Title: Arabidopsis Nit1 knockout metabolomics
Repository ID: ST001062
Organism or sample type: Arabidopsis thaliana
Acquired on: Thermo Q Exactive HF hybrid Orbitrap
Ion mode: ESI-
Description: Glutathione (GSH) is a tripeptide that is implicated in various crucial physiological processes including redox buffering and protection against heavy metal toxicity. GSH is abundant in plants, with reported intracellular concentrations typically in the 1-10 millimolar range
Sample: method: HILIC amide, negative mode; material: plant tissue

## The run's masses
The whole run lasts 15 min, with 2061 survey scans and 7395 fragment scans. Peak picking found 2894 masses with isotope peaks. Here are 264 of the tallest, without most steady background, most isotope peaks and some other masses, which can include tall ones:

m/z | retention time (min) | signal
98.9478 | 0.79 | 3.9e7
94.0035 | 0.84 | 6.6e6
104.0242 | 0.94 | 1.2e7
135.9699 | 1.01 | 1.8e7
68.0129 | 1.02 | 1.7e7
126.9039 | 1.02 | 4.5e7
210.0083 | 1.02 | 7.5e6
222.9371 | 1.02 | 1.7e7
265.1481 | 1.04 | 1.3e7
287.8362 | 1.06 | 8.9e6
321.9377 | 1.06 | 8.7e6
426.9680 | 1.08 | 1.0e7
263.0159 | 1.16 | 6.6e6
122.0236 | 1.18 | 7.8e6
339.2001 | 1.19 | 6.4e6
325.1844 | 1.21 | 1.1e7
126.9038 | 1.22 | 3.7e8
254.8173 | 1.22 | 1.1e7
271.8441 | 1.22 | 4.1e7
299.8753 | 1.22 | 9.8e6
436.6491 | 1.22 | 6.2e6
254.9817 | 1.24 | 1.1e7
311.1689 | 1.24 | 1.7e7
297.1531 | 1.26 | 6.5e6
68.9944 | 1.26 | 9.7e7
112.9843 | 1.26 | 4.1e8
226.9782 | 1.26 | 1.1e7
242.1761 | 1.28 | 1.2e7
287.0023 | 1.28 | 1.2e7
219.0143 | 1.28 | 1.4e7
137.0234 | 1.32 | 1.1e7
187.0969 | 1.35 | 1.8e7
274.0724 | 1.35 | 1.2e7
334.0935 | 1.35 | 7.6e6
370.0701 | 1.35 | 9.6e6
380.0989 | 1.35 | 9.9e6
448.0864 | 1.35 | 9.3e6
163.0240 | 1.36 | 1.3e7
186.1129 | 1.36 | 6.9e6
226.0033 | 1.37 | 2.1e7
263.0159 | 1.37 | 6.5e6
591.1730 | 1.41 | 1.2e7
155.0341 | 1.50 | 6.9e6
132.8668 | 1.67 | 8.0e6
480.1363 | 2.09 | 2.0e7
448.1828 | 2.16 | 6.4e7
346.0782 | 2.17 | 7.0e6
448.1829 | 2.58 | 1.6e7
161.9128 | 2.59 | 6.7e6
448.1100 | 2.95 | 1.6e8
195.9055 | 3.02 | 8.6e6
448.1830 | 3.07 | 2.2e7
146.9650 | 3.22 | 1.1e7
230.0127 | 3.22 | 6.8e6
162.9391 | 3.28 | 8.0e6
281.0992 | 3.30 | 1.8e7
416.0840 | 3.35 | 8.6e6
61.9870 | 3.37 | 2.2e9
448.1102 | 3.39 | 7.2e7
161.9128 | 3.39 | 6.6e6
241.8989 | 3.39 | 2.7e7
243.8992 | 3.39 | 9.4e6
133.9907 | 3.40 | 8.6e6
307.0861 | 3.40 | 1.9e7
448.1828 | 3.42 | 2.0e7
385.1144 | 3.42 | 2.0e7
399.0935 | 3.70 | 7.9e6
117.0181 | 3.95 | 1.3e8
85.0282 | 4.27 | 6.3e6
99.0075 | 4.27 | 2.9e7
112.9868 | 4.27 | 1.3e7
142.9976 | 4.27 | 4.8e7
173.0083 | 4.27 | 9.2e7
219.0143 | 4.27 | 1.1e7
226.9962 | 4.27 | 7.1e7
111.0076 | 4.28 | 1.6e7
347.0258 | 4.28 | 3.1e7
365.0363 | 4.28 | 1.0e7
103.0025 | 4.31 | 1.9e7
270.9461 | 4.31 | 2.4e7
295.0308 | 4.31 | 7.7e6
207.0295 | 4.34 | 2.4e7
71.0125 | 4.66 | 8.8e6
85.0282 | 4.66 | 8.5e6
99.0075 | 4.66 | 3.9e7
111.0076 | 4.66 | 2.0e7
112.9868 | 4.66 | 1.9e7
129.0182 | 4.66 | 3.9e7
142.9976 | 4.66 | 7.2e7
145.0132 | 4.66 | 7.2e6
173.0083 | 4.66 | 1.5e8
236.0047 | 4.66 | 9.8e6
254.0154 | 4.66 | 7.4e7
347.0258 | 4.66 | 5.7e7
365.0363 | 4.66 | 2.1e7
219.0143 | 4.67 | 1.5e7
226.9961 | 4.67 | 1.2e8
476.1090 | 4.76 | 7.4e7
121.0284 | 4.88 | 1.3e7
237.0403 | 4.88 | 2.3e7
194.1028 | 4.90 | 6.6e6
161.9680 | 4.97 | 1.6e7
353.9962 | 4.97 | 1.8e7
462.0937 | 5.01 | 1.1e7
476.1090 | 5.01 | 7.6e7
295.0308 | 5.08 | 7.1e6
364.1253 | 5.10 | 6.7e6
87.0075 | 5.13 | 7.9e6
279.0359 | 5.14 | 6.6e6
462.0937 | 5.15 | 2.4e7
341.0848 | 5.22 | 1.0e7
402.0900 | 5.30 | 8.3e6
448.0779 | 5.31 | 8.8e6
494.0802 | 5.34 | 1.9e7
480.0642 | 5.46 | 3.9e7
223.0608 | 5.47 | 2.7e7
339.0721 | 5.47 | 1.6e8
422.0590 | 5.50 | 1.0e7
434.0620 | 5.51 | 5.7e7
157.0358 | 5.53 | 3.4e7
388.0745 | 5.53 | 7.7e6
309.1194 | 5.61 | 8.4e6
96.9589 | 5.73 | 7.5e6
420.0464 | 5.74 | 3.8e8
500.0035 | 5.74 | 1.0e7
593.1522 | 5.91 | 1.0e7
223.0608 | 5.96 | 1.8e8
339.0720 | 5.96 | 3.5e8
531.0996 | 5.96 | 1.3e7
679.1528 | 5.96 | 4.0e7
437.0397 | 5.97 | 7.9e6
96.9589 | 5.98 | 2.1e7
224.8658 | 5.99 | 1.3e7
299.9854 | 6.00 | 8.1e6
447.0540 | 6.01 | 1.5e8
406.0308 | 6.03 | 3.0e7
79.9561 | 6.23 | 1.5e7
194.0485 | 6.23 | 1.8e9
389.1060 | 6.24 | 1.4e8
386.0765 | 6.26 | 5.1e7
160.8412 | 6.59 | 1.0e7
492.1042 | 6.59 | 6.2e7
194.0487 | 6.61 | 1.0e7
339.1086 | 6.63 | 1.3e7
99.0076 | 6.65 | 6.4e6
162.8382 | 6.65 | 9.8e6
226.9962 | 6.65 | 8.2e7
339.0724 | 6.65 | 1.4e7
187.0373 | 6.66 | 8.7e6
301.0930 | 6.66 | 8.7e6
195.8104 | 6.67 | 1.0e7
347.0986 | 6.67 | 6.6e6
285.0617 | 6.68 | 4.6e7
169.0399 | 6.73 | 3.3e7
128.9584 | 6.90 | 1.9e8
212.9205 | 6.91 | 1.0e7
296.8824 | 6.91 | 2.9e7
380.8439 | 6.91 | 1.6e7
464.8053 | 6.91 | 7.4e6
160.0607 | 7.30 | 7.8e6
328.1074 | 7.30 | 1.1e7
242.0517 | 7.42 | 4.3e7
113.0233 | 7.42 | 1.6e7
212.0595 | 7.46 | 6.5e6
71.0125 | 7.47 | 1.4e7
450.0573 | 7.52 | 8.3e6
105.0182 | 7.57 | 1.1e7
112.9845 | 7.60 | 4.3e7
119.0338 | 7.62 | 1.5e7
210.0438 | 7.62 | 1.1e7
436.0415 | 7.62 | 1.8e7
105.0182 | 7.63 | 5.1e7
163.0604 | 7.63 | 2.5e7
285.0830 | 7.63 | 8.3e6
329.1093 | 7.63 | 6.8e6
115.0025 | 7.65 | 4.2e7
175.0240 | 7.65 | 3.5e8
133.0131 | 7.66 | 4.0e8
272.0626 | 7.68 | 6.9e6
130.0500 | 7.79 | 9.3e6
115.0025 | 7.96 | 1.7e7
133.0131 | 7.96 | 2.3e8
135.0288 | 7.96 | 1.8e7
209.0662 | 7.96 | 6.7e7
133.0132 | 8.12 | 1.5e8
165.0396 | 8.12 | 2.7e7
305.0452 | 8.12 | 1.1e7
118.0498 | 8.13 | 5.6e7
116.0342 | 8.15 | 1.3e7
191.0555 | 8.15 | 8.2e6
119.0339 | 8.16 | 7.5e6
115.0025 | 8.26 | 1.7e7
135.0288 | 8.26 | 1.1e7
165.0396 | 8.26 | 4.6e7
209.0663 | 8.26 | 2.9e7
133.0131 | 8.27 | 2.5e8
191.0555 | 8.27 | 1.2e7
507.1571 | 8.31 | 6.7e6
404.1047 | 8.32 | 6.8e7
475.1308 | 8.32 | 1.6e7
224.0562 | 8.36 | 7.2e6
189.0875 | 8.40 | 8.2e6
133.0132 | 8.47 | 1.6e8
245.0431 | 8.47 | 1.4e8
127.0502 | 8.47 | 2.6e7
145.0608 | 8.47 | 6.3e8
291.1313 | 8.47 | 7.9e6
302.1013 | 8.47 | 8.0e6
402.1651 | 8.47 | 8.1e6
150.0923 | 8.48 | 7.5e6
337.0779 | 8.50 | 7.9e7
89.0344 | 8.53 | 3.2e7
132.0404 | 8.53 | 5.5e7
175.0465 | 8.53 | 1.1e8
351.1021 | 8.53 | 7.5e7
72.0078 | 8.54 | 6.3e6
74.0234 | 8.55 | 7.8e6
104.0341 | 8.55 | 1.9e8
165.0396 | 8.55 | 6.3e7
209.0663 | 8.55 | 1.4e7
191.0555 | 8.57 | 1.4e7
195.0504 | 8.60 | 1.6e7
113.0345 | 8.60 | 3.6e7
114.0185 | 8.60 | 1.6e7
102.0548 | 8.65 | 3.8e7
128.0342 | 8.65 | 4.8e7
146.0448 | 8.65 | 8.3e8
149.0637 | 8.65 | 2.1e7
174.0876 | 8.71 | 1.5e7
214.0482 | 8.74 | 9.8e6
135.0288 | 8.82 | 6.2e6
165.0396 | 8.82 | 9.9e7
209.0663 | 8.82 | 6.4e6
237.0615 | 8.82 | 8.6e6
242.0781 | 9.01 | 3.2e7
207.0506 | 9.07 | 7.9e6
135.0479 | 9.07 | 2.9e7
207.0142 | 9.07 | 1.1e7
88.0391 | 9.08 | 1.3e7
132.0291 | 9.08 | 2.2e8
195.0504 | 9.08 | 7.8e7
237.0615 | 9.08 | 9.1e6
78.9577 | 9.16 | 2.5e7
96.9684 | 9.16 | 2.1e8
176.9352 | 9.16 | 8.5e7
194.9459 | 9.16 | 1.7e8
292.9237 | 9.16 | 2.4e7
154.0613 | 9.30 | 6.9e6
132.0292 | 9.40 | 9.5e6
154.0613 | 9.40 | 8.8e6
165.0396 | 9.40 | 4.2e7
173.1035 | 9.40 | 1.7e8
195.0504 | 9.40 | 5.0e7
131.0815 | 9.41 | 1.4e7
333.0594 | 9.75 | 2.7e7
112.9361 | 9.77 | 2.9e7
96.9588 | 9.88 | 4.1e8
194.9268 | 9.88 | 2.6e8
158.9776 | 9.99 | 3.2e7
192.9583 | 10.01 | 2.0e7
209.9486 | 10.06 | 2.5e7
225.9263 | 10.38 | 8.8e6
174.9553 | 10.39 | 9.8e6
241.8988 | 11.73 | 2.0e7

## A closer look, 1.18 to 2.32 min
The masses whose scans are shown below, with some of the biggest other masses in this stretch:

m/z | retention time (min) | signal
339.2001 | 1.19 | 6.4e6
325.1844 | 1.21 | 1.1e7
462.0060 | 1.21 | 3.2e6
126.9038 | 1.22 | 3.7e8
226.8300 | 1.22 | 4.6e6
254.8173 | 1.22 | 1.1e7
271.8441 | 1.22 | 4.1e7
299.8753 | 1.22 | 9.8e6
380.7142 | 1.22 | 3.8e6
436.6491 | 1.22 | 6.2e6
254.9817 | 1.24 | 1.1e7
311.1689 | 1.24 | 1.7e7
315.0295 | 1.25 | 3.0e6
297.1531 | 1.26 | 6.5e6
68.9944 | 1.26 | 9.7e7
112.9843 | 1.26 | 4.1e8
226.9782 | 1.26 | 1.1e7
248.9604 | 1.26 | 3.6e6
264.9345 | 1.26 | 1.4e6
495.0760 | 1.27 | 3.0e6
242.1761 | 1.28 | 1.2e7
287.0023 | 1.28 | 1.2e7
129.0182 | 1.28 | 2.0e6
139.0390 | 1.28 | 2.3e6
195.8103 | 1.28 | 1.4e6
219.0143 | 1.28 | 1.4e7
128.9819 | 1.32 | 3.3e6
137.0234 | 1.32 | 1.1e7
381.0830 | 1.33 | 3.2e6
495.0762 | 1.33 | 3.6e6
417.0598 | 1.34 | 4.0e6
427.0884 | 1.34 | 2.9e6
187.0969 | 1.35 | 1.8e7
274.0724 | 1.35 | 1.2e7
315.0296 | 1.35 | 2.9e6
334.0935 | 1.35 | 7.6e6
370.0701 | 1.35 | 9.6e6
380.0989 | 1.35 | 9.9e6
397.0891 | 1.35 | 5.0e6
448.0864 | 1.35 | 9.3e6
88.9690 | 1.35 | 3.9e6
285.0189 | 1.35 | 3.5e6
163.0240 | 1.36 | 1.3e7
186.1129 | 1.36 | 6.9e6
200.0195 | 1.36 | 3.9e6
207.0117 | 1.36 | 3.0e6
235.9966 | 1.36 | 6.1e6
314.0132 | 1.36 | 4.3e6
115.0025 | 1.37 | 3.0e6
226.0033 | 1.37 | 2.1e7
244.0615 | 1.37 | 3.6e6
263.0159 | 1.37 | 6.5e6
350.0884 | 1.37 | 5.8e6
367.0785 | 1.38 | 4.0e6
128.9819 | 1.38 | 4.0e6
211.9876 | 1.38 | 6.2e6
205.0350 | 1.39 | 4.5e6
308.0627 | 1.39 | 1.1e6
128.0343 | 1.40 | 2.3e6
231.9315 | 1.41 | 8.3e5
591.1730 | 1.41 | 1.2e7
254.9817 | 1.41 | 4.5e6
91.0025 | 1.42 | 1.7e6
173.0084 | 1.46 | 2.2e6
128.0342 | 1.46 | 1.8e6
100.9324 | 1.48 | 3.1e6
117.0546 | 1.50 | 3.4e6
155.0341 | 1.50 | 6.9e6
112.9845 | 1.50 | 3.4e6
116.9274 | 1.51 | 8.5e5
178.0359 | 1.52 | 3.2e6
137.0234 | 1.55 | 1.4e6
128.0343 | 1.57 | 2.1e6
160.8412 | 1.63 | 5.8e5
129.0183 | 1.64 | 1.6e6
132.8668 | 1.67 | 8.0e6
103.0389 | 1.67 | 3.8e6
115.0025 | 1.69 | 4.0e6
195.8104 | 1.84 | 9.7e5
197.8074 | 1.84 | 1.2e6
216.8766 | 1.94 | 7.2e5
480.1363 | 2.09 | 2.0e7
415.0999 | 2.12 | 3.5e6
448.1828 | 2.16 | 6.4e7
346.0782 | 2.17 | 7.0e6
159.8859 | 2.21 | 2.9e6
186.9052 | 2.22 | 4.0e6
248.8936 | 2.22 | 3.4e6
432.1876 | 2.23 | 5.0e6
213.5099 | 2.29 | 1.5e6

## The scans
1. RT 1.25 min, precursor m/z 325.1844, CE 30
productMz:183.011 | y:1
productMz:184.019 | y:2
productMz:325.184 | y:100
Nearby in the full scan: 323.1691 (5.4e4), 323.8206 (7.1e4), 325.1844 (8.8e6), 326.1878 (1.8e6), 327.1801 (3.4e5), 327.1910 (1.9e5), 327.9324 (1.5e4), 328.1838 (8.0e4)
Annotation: Tentatively 4-dodecan-2-ylbenzenesulfonic acid, CCCCCCCCCCC(C)c1ccc(S(=O)(=O)O)cc1 or a related isomer (C18H30O3S, [M-H]-). Likely class: Benzene and substituted derivatives.
Ranked candidates for C18H30O3S [M-H]-: 4-dodecan-2-ylbenzenesulfonic acid, CCCCCCCCCCC(C)c1ccc(S(=O)(=O)O)cc1 38%; 4-dodecan-3-ylbenzenesulfonic acid, CCCCCCCCCC(CC)c1ccc(S(=O)(=O)O)cc1 10%; something else 52%
Peak assignments: 183.011 C8H7O3S-; 325.184 C18H29O3S- precursor

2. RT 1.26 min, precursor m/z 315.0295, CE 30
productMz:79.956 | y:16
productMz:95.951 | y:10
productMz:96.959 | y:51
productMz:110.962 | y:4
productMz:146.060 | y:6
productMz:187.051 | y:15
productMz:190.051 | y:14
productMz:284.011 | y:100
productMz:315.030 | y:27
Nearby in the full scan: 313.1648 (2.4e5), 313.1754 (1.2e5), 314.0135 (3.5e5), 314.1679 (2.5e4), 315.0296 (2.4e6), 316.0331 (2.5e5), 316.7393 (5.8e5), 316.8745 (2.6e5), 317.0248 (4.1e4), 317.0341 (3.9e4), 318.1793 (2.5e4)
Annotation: Best ion formula, uncertain: C11H11N2O7S-.
Peak assignments: 96.959 HO4S-; 146.060 C9H8NO-; 187.051 C10H7N2O2-; 190.051 C10H8NO3-; 315.030 C11H11N2O7S- precursor

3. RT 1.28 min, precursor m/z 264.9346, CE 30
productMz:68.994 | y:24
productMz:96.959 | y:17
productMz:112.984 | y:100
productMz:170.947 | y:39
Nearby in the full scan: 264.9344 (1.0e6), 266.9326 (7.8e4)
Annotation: Likely inorganic or metal-containing ion.

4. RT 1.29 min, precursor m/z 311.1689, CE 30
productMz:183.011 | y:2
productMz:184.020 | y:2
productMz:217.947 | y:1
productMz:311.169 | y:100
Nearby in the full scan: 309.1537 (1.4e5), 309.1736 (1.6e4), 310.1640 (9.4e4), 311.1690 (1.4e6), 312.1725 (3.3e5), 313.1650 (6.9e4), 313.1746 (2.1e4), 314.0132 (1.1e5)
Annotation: Likely formula C17H28O3S ([M-H]-, ion C17H27O3S-). A better scan would help confirm this.
Ranked candidates for C17H28O3S [M-H]-: 4-undecan-2-ylbenzenesulfonic acid, CCCCCCCCCC(C)c1ccc(S(=O)(=O)O)cc1 19%; 4-undecylbenzenesulfonic acid, CCCCCCCCCCCc1ccc(S(=O)(=O)O)cc1 8%; 4-undecan-3-ylbenzenesulfonic acid, CCCCCCCCC(CC)c1ccc(S(=O)(=O)O)cc1 3%; something else 70%
Peak assignments: 183.011 C8H7O3S-; 311.169 C17H27O3S- precursor

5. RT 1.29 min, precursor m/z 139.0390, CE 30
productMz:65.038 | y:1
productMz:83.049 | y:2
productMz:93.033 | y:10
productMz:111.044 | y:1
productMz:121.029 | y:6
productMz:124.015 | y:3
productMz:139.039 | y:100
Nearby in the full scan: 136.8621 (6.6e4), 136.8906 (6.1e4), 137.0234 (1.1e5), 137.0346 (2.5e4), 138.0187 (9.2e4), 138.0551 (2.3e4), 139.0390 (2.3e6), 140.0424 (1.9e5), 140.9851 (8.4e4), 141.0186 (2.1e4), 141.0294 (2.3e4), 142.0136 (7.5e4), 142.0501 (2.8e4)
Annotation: Composition C7H7O3-; not identified further. Likely class: Phenols.
Peak assignments: 65.038 C5H5- loss of C2H2O3; 83.049 C5H7O- loss of C2O2; 93.033 C6H5O- loss of CH2O2; 111.044 C6H7O2- loss of CO; 121.029 C7H5O2- loss of H2O; 139.039 C7H7O3- precursor

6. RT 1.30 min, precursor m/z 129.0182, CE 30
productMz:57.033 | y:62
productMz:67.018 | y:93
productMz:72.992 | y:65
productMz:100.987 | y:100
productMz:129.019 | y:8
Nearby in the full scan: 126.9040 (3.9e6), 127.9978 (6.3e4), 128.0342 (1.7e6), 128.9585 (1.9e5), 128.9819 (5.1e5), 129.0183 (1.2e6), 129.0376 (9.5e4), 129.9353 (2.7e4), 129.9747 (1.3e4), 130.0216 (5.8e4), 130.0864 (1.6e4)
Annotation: Best ion formula, uncertain: C5H5O4-.
Peak assignments: 57.033 C3H5O- loss of C2O3; 67.018 C4H3O- loss of CH2O3; 72.992 C2HO3- loss of C3H4O; 100.987 C3HO4- loss of C2H4; 129.019 C5H5O4- precursor

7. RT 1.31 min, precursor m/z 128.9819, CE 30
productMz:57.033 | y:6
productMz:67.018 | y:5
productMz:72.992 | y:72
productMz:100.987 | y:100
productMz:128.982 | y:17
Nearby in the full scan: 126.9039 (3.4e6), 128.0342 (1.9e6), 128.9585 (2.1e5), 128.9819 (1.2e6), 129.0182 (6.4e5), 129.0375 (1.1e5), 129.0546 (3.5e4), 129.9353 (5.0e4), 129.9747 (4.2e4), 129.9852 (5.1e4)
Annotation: Likely formula C4H2O5 ([M-H]-, ion C4HO5-).
Peak assignments: 72.992 C2HO3- loss of C2O2; 100.987 C3HO4- loss of CO; 128.982 C4HO5- precursor

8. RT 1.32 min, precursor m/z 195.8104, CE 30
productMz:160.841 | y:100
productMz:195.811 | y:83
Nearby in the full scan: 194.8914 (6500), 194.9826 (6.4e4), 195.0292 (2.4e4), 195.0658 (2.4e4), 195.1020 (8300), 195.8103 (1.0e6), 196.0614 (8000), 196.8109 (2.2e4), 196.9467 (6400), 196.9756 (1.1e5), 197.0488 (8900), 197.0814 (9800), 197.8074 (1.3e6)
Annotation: Likely inorganic or metal-containing ion. A better scan would help confirm this.

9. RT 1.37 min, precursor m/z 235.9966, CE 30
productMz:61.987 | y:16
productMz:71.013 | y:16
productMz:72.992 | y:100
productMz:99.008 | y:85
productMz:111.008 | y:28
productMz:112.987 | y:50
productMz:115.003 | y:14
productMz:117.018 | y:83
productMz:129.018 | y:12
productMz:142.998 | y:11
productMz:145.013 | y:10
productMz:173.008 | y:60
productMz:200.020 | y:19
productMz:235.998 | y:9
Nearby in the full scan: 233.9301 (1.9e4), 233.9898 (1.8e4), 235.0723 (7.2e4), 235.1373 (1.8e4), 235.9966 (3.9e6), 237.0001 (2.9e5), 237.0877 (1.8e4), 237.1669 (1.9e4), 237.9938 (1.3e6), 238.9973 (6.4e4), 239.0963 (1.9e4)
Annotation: Best ion formula, uncertain: C7H7ClNO6-.
Peak assignments: 71.013 C3H3O2-; 72.992 C2HO3-; 99.008 C4H3O3-; 111.008 C5H3O3-; 112.987 C4HO4-; 115.003 C4H3O4-; 117.018 C4H5O4-; 129.018 C5H5O4-; 142.998 C5H3O5- loss of C2H4ClNO; 145.013 C5H5O5- loss of C2H2ClNO; 173.008 C6H5O6- loss of CH2ClN; 200.020 C7H6NO6- loss of HCl

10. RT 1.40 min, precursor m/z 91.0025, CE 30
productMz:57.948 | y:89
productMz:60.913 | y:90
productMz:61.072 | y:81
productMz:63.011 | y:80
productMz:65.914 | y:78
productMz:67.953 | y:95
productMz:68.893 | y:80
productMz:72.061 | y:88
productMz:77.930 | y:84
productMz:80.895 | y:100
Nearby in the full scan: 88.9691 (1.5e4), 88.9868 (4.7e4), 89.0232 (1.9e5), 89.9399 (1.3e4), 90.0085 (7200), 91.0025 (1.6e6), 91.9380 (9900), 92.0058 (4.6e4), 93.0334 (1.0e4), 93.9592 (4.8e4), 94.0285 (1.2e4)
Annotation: Likely inorganic or metal-containing ion.

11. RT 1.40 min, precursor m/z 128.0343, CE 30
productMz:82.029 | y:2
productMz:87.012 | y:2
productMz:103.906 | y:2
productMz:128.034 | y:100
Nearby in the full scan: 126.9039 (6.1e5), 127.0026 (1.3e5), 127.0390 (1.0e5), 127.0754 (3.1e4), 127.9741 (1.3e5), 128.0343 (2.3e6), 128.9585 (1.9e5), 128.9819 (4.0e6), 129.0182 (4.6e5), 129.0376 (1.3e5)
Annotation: Best ion formula, uncertain: C5H6NO3-.

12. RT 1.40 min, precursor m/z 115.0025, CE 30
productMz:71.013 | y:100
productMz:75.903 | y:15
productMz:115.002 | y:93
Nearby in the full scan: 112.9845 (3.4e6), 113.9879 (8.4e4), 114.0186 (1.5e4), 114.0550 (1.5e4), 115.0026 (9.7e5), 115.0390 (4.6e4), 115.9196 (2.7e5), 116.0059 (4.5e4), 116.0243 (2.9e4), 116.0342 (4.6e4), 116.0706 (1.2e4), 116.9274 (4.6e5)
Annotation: Composition C4H3O4-; not identified further. A better scan would help confirm this.
Peak assignments: 71.013 C3H3O2- loss of CO2; 115.002 C4H3O4- precursor

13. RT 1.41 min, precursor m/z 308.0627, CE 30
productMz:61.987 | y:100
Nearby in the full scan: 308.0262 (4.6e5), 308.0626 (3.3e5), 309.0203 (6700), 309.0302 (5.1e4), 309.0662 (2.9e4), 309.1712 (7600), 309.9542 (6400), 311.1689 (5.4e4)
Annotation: Tentative formulas, best first: C10H14NO10-, score 0.73. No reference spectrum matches. The spectrum may be mixed.

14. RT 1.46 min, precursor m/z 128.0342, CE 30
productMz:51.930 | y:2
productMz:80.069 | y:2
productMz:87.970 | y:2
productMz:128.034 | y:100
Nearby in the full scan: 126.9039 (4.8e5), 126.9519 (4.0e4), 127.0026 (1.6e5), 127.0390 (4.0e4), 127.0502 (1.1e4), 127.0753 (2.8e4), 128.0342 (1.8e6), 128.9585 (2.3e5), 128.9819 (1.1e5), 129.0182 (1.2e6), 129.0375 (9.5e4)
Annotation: Best ion formula, uncertain: C5H6NO3-.

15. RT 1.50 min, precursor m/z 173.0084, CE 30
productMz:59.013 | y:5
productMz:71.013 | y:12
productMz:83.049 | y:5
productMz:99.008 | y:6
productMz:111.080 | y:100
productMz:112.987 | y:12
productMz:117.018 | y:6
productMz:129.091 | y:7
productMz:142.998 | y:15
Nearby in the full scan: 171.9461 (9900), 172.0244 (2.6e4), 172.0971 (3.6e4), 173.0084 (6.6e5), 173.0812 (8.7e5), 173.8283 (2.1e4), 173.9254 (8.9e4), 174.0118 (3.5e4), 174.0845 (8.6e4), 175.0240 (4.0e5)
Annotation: Composition C6H5O6-; not identified further. Much of the strong signal is not assigned to this ion. The spectrum may be mixed.

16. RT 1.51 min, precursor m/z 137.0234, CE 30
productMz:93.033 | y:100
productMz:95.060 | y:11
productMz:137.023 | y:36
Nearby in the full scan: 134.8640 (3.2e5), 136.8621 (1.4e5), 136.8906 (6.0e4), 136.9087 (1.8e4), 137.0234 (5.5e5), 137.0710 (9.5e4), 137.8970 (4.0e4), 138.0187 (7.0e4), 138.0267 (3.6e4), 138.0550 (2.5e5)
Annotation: Likely formula C7H6O3 ([M-H]-, ion C7H5O3-).
Ranked candidates for C7H6O3 [M-H]-: Salicylic acid, O=C(O)c1ccccc1O 34%; 4-Hydroxybenzoic acid, O=C(O)c1ccc(O)cc1 3%; 3-hydroxybenzoic acid, O=C(O)c1cccc(O)c1 3%; something else 60%
Peak assignments: 93.033 C6H5O- loss of CO2; 137.023 C7H5O3- precursor

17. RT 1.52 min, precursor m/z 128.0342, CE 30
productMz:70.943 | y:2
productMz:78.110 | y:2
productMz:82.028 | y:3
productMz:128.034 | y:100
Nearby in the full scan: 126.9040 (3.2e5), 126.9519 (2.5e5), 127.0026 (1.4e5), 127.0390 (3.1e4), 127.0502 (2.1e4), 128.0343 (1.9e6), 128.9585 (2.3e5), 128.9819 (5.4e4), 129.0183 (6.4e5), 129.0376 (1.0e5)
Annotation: Best ion formula, uncertain: C5H6NO3-.

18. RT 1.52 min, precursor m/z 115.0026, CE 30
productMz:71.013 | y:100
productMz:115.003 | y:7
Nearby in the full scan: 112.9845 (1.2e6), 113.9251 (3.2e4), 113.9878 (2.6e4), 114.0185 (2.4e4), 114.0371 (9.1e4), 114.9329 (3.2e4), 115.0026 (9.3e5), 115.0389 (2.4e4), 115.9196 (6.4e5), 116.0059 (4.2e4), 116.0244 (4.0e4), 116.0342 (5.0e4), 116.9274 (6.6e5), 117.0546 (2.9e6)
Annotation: Composition C4H3O4-; not identified further. A better scan would help confirm this.
Peak assignments: 71.013 C3H3O2- loss of CO2; 115.003 C4H3O4- precursor

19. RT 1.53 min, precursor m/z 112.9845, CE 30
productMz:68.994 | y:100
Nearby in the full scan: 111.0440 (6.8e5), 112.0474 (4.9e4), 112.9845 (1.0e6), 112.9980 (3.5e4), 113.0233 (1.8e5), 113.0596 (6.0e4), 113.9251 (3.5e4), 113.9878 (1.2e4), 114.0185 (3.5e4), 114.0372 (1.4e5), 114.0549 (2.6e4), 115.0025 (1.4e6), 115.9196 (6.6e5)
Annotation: Likely Trifluoroacetic acid, O=C(O)C(F)(F)F (C2HF3O2, [M-H]-). Likely class: Carboxylic acids and derivatives.
Ranked candidates for C2HF3O2 [M-H]-: Trifluoroacetic acid, O=C(O)C(F)(F)F 82%; something else 18%
Peak assignments: 68.994 CF3- loss of CO2

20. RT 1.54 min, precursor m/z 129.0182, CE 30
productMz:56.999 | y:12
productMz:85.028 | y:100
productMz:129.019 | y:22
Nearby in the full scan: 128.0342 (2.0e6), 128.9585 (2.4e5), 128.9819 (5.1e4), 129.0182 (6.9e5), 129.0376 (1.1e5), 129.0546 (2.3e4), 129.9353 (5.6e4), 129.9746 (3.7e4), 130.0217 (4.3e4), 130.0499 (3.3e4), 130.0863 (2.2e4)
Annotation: Composition C5H5O4-; not identified further. A better scan would help confirm this.
Peak assignments: 56.999 C2HO2- loss of C3H4O2; 85.028 C4H5O2- loss of CO2; 129.019 C5H5O4- precursor

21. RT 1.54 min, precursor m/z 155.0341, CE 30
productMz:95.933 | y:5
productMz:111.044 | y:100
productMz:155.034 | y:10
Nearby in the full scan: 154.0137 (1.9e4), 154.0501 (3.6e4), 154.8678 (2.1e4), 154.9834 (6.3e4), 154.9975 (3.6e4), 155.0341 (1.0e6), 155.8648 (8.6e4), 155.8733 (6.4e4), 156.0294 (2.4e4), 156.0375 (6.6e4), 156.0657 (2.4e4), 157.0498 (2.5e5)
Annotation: Best ion formula, uncertain: C7H7O4-. Another ion of the same compound would help confirm this.
Peak assignments: 111.044 C6H7O2- loss of CO2; 155.034 C7H7O4- precursor

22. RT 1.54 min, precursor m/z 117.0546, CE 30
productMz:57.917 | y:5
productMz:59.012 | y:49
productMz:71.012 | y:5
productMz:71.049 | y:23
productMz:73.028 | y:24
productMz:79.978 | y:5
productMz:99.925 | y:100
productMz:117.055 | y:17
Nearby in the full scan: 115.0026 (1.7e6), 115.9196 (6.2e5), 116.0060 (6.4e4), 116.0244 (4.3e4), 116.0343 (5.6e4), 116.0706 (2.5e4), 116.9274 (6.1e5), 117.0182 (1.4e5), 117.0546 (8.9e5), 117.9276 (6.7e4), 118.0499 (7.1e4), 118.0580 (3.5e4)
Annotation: Composition C5H9O3-; not identified further. The spectrum may be mixed.

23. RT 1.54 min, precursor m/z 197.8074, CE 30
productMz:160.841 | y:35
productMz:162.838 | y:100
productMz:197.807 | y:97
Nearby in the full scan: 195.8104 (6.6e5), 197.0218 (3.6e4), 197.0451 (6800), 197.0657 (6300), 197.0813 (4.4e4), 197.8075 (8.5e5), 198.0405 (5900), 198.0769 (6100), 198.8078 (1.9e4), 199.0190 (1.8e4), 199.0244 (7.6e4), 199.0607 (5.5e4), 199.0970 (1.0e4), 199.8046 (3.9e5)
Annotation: Likely inorganic or metal-containing ion. A better scan would help confirm this.

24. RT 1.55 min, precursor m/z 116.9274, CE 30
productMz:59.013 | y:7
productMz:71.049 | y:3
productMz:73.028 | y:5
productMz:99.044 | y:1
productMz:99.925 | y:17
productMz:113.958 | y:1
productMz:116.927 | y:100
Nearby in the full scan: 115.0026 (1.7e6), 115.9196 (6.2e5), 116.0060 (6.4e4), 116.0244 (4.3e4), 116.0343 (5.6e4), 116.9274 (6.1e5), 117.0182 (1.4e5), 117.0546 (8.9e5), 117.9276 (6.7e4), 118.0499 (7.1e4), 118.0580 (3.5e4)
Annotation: Formula: undetermined. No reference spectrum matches. The spectrum may be mixed.

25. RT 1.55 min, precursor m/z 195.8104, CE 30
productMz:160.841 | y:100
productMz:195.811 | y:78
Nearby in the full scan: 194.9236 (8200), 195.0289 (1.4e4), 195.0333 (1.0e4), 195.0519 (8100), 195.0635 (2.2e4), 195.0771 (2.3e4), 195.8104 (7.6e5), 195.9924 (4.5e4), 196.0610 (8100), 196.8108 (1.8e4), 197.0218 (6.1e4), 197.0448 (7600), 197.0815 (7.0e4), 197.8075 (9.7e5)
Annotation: Likely inorganic or metal-containing ion.

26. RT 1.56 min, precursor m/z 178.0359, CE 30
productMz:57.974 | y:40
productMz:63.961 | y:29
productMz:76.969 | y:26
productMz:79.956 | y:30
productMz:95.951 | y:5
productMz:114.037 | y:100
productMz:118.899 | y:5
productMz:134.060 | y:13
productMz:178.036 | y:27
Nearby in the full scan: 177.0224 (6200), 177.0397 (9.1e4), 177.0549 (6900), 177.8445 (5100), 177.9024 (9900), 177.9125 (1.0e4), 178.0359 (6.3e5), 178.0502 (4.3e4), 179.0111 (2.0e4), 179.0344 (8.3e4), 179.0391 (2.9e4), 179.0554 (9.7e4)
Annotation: Likely inorganic or metal-containing ion.

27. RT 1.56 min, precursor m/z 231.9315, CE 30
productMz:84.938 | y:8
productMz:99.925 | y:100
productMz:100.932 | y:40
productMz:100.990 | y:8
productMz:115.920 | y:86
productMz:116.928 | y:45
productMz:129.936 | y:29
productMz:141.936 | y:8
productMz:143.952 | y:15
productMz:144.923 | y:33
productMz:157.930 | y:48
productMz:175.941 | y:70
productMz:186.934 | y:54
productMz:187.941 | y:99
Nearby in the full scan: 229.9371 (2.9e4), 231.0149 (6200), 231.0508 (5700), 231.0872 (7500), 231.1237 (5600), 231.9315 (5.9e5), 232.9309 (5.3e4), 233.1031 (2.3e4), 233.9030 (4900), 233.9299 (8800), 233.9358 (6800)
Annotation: Likely inorganic or metal-containing ion.

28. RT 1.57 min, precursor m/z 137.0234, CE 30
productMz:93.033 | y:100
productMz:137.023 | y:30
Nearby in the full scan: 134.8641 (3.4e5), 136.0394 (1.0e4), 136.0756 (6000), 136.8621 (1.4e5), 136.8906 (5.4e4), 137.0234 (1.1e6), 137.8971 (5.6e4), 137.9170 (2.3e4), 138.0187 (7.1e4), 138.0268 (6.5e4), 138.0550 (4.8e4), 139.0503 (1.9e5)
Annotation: Likely formula C7H6O3 ([M-H]-, ion C7H5O3-).
Ranked candidates for C7H6O3 [M-H]-: Salicylic acid, O=C(O)c1ccccc1O 28%; 4-Hydroxybenzoic acid, O=C(O)c1ccc(O)cc1 15%; O=C(O)C1=CC(=CO)C=C1 9%; 3-hydroxybenzoic acid, O=C(O)c1cccc(O)c1 9%; something else 39%
Peak assignments: 93.033 C6H5O- loss of CO2; 137.023 C7H5O3- precursor

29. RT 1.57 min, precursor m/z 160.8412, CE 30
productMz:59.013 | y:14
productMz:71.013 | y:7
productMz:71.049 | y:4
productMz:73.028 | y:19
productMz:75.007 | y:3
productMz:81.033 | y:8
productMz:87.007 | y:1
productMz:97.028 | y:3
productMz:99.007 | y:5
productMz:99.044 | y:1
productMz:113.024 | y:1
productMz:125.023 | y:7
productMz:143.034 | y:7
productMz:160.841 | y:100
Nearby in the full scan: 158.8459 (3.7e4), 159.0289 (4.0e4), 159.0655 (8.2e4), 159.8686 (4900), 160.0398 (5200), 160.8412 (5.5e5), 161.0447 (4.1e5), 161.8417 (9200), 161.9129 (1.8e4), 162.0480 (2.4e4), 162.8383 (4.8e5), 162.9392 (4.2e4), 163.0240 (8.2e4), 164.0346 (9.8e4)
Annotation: Formula: undetermined. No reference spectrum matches.

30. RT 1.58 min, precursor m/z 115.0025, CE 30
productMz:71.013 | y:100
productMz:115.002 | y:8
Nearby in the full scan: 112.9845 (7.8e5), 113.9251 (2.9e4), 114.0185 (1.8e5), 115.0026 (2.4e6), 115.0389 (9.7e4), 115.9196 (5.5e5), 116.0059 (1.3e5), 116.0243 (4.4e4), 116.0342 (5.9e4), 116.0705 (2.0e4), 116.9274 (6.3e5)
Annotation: Likely formula C4H4O4 ([M-H]-, ion C4H3O4-). A better scan would help confirm this.
Peak assignments: 71.013 C3H3O2- loss of CO2; 115.002 C4H3O4- precursor

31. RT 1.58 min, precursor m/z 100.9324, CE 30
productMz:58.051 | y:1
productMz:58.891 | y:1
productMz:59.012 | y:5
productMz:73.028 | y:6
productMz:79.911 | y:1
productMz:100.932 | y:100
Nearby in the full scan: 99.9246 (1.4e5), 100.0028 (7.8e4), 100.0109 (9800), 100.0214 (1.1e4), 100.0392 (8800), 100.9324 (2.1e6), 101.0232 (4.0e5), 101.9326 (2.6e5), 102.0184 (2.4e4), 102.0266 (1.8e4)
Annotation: Formula: undetermined. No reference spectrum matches.

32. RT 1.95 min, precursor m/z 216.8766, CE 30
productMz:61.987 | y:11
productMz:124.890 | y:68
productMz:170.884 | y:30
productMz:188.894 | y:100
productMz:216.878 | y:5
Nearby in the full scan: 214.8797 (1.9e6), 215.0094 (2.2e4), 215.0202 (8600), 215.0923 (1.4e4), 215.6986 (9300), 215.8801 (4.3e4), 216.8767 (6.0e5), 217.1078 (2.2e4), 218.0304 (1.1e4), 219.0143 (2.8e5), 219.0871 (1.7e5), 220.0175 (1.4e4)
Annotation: Likely inorganic or metal-containing ion.

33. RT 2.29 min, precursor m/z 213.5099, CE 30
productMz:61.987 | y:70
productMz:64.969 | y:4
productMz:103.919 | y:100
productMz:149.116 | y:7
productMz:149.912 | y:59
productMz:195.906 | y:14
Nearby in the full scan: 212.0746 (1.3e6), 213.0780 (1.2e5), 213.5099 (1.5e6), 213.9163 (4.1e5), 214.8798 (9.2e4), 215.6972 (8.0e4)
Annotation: Likely inorganic or metal-containing ion.

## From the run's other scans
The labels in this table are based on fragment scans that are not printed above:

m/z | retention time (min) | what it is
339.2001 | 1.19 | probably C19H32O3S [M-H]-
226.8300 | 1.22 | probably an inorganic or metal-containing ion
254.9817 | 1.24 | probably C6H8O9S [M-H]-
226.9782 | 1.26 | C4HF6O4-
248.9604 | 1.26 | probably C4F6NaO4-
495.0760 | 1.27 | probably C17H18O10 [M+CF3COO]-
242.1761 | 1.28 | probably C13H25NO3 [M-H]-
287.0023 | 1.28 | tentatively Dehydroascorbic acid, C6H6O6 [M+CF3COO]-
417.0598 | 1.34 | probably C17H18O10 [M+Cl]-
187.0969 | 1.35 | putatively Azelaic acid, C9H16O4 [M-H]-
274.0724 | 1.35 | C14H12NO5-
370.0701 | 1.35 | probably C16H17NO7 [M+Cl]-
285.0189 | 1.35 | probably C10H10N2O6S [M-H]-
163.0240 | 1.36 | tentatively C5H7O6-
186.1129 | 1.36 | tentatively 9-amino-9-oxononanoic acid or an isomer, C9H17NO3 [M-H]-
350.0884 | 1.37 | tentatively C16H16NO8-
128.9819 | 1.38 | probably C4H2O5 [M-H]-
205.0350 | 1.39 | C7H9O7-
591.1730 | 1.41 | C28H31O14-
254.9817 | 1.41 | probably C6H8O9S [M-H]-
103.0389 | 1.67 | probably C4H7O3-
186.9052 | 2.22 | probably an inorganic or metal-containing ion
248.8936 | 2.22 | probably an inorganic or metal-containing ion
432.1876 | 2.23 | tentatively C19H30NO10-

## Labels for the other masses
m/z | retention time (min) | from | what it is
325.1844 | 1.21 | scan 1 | tentatively 4-dodecan-2-ylbenzenesulfonic acid or an isomer, C18H30O3S [M-H]-, usually a lab contaminant
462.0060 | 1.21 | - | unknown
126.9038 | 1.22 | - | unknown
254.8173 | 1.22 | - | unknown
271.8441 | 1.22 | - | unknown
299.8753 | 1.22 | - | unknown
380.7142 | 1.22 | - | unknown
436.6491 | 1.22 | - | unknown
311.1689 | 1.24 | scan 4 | probably C17H28O3S [M-H]-
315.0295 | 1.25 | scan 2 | tentatively C11H11N2O7S-
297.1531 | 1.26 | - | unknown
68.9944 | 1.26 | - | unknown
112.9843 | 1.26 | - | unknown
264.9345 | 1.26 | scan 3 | probably an inorganic or metal-containing ion
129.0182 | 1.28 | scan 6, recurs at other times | tentatively C5H5O4- (perhaps background, or a peak's tail)
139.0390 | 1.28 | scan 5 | C7H7O3-
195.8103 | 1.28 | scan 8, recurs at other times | probably an inorganic or metal-containing ion (perhaps background, or a peak's tail)
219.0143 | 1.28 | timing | probably [M+HCOO]- of the molecule that gives 287.0023 (tentatively Dehydroascorbic acid)
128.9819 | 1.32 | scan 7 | probably C4H2O5 [M-H]-
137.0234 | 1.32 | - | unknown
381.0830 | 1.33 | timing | probably [M-H]- of the molecule that gives 417.0598 (C17H18O10)
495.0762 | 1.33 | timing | probably [M+CF3COO]- of the molecule that gives 417.0598 (C17H18O10)
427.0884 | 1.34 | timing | probably [M+HCOO]- of the molecule that gives 417.0598 (C17H18O10)
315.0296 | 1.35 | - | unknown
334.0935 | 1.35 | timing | probably [M-H]- of the molecule that gives 370.0701 (C16H17NO7)
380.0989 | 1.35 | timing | probably [M+HCOO]- of the molecule that gives 370.0701 (C16H17NO7)
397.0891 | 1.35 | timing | probably [M+NO3]- of the molecule that gives 370.0701 (C16H17NO7)
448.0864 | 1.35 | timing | probably [M+CF3COO]- of the molecule that gives 370.0701 (C16H17NO7)
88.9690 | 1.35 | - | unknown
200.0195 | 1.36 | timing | probably [M-H]- of the molecule that gives 235.9966 (tentatively C7H7NO6)
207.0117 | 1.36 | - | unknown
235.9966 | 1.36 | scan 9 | tentatively C7H7ClNO6-, which with 200.0195, 263.0159 and 314.0132 fits [M+Cl]- of C7H7NO6
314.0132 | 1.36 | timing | probably [M+CF3COO]- of the molecule that gives 235.9966 (tentatively C7H7NO6)
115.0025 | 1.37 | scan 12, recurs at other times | probably C4H3O4- (perhaps background, or a peak's tail)
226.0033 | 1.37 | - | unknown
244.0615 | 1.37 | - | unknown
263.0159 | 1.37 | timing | probably [M+NO3]- of the molecule that gives 235.9966 (tentatively C7H7NO6)
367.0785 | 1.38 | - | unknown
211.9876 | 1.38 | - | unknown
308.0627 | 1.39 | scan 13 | unknown
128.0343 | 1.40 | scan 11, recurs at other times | tentatively C5H6NO3- (perhaps background, or a peak's tail)
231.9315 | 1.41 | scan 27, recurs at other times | probably an inorganic or metal-containing ion (perhaps background, or a peak's tail)
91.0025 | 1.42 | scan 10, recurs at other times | probably an inorganic or metal-containing ion (perhaps background, or a peak's tail)
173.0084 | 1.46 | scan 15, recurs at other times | probably C6H5O6- (the spectrum may be mixed) (perhaps background, or a peak's tail)
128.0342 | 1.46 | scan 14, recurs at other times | tentatively C5H6NO3- (perhaps background, or a peak's tail)
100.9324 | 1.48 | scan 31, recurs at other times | unknown (perhaps background, or a peak's tail)
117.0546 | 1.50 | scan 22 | probably C5H9O3- (the spectrum may be mixed)
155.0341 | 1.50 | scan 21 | tentatively C7H7O4-
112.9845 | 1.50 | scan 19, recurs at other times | likely Trifluoroacetic acid, C2HF3O2 [M-H]-, usually a lab contaminant (perhaps background, or a peak's tail)
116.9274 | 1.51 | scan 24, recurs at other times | unknown (perhaps background, or a peak's tail)
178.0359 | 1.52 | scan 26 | probably an inorganic or metal-containing ion
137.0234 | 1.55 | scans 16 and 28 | probably C7H6O3 [M-H]-
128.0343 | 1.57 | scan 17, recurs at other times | tentatively C5H6NO3- (perhaps background, or a peak's tail)
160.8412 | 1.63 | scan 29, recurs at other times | unknown (perhaps background, or a peak's tail)
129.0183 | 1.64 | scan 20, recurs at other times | probably C5H5O4- (perhaps background, or a peak's tail)
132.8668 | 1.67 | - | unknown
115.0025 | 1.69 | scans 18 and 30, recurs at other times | probably C4H4O4 [M-H]- (perhaps background, or a peak's tail)
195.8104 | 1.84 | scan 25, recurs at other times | probably an inorganic or metal-containing ion (perhaps background, or a peak's tail)
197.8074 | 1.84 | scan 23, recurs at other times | probably an inorganic or metal-containing ion (perhaps background, or a peak's tail)
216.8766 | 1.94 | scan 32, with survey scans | probably an isotope peak of 214.8796
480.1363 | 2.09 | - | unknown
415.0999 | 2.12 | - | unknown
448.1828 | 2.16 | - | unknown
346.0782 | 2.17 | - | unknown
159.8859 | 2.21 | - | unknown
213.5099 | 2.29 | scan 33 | probably an inorganic or metal-containing ion

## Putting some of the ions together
- At 1.28 min, 2 masses probably come from one molecule, tentatively Dehydroascorbic acid (C6H6O6): 287.0023 [M+CF3COO]- and 219.0143 [M+HCOO]-.
- At 1.34 min, 4 masses probably come from one molecule, C17H18O10: 417.0598 [M+Cl]-, 381.0830 [M-H]-, 427.0884 [M+HCOO]- and 495.0762 [M+CF3COO]-.
- At 1.35 min, 5 masses probably come from one molecule, C16H17NO7: 370.0701 [M+Cl]-, 334.0935 [M-H]-, 380.0989 [M+HCOO]-, 397.0891 [M+NO3]- and 448.0864 [M+CF3COO]-.
- At 1.36 min, 4 masses probably come from one molecule, C7H7NO6: 235.9966 [M+Cl]-, 200.0195 [M-H]-, 263.0159 [M+NO3]- and 314.0132 [M+CF3COO]-.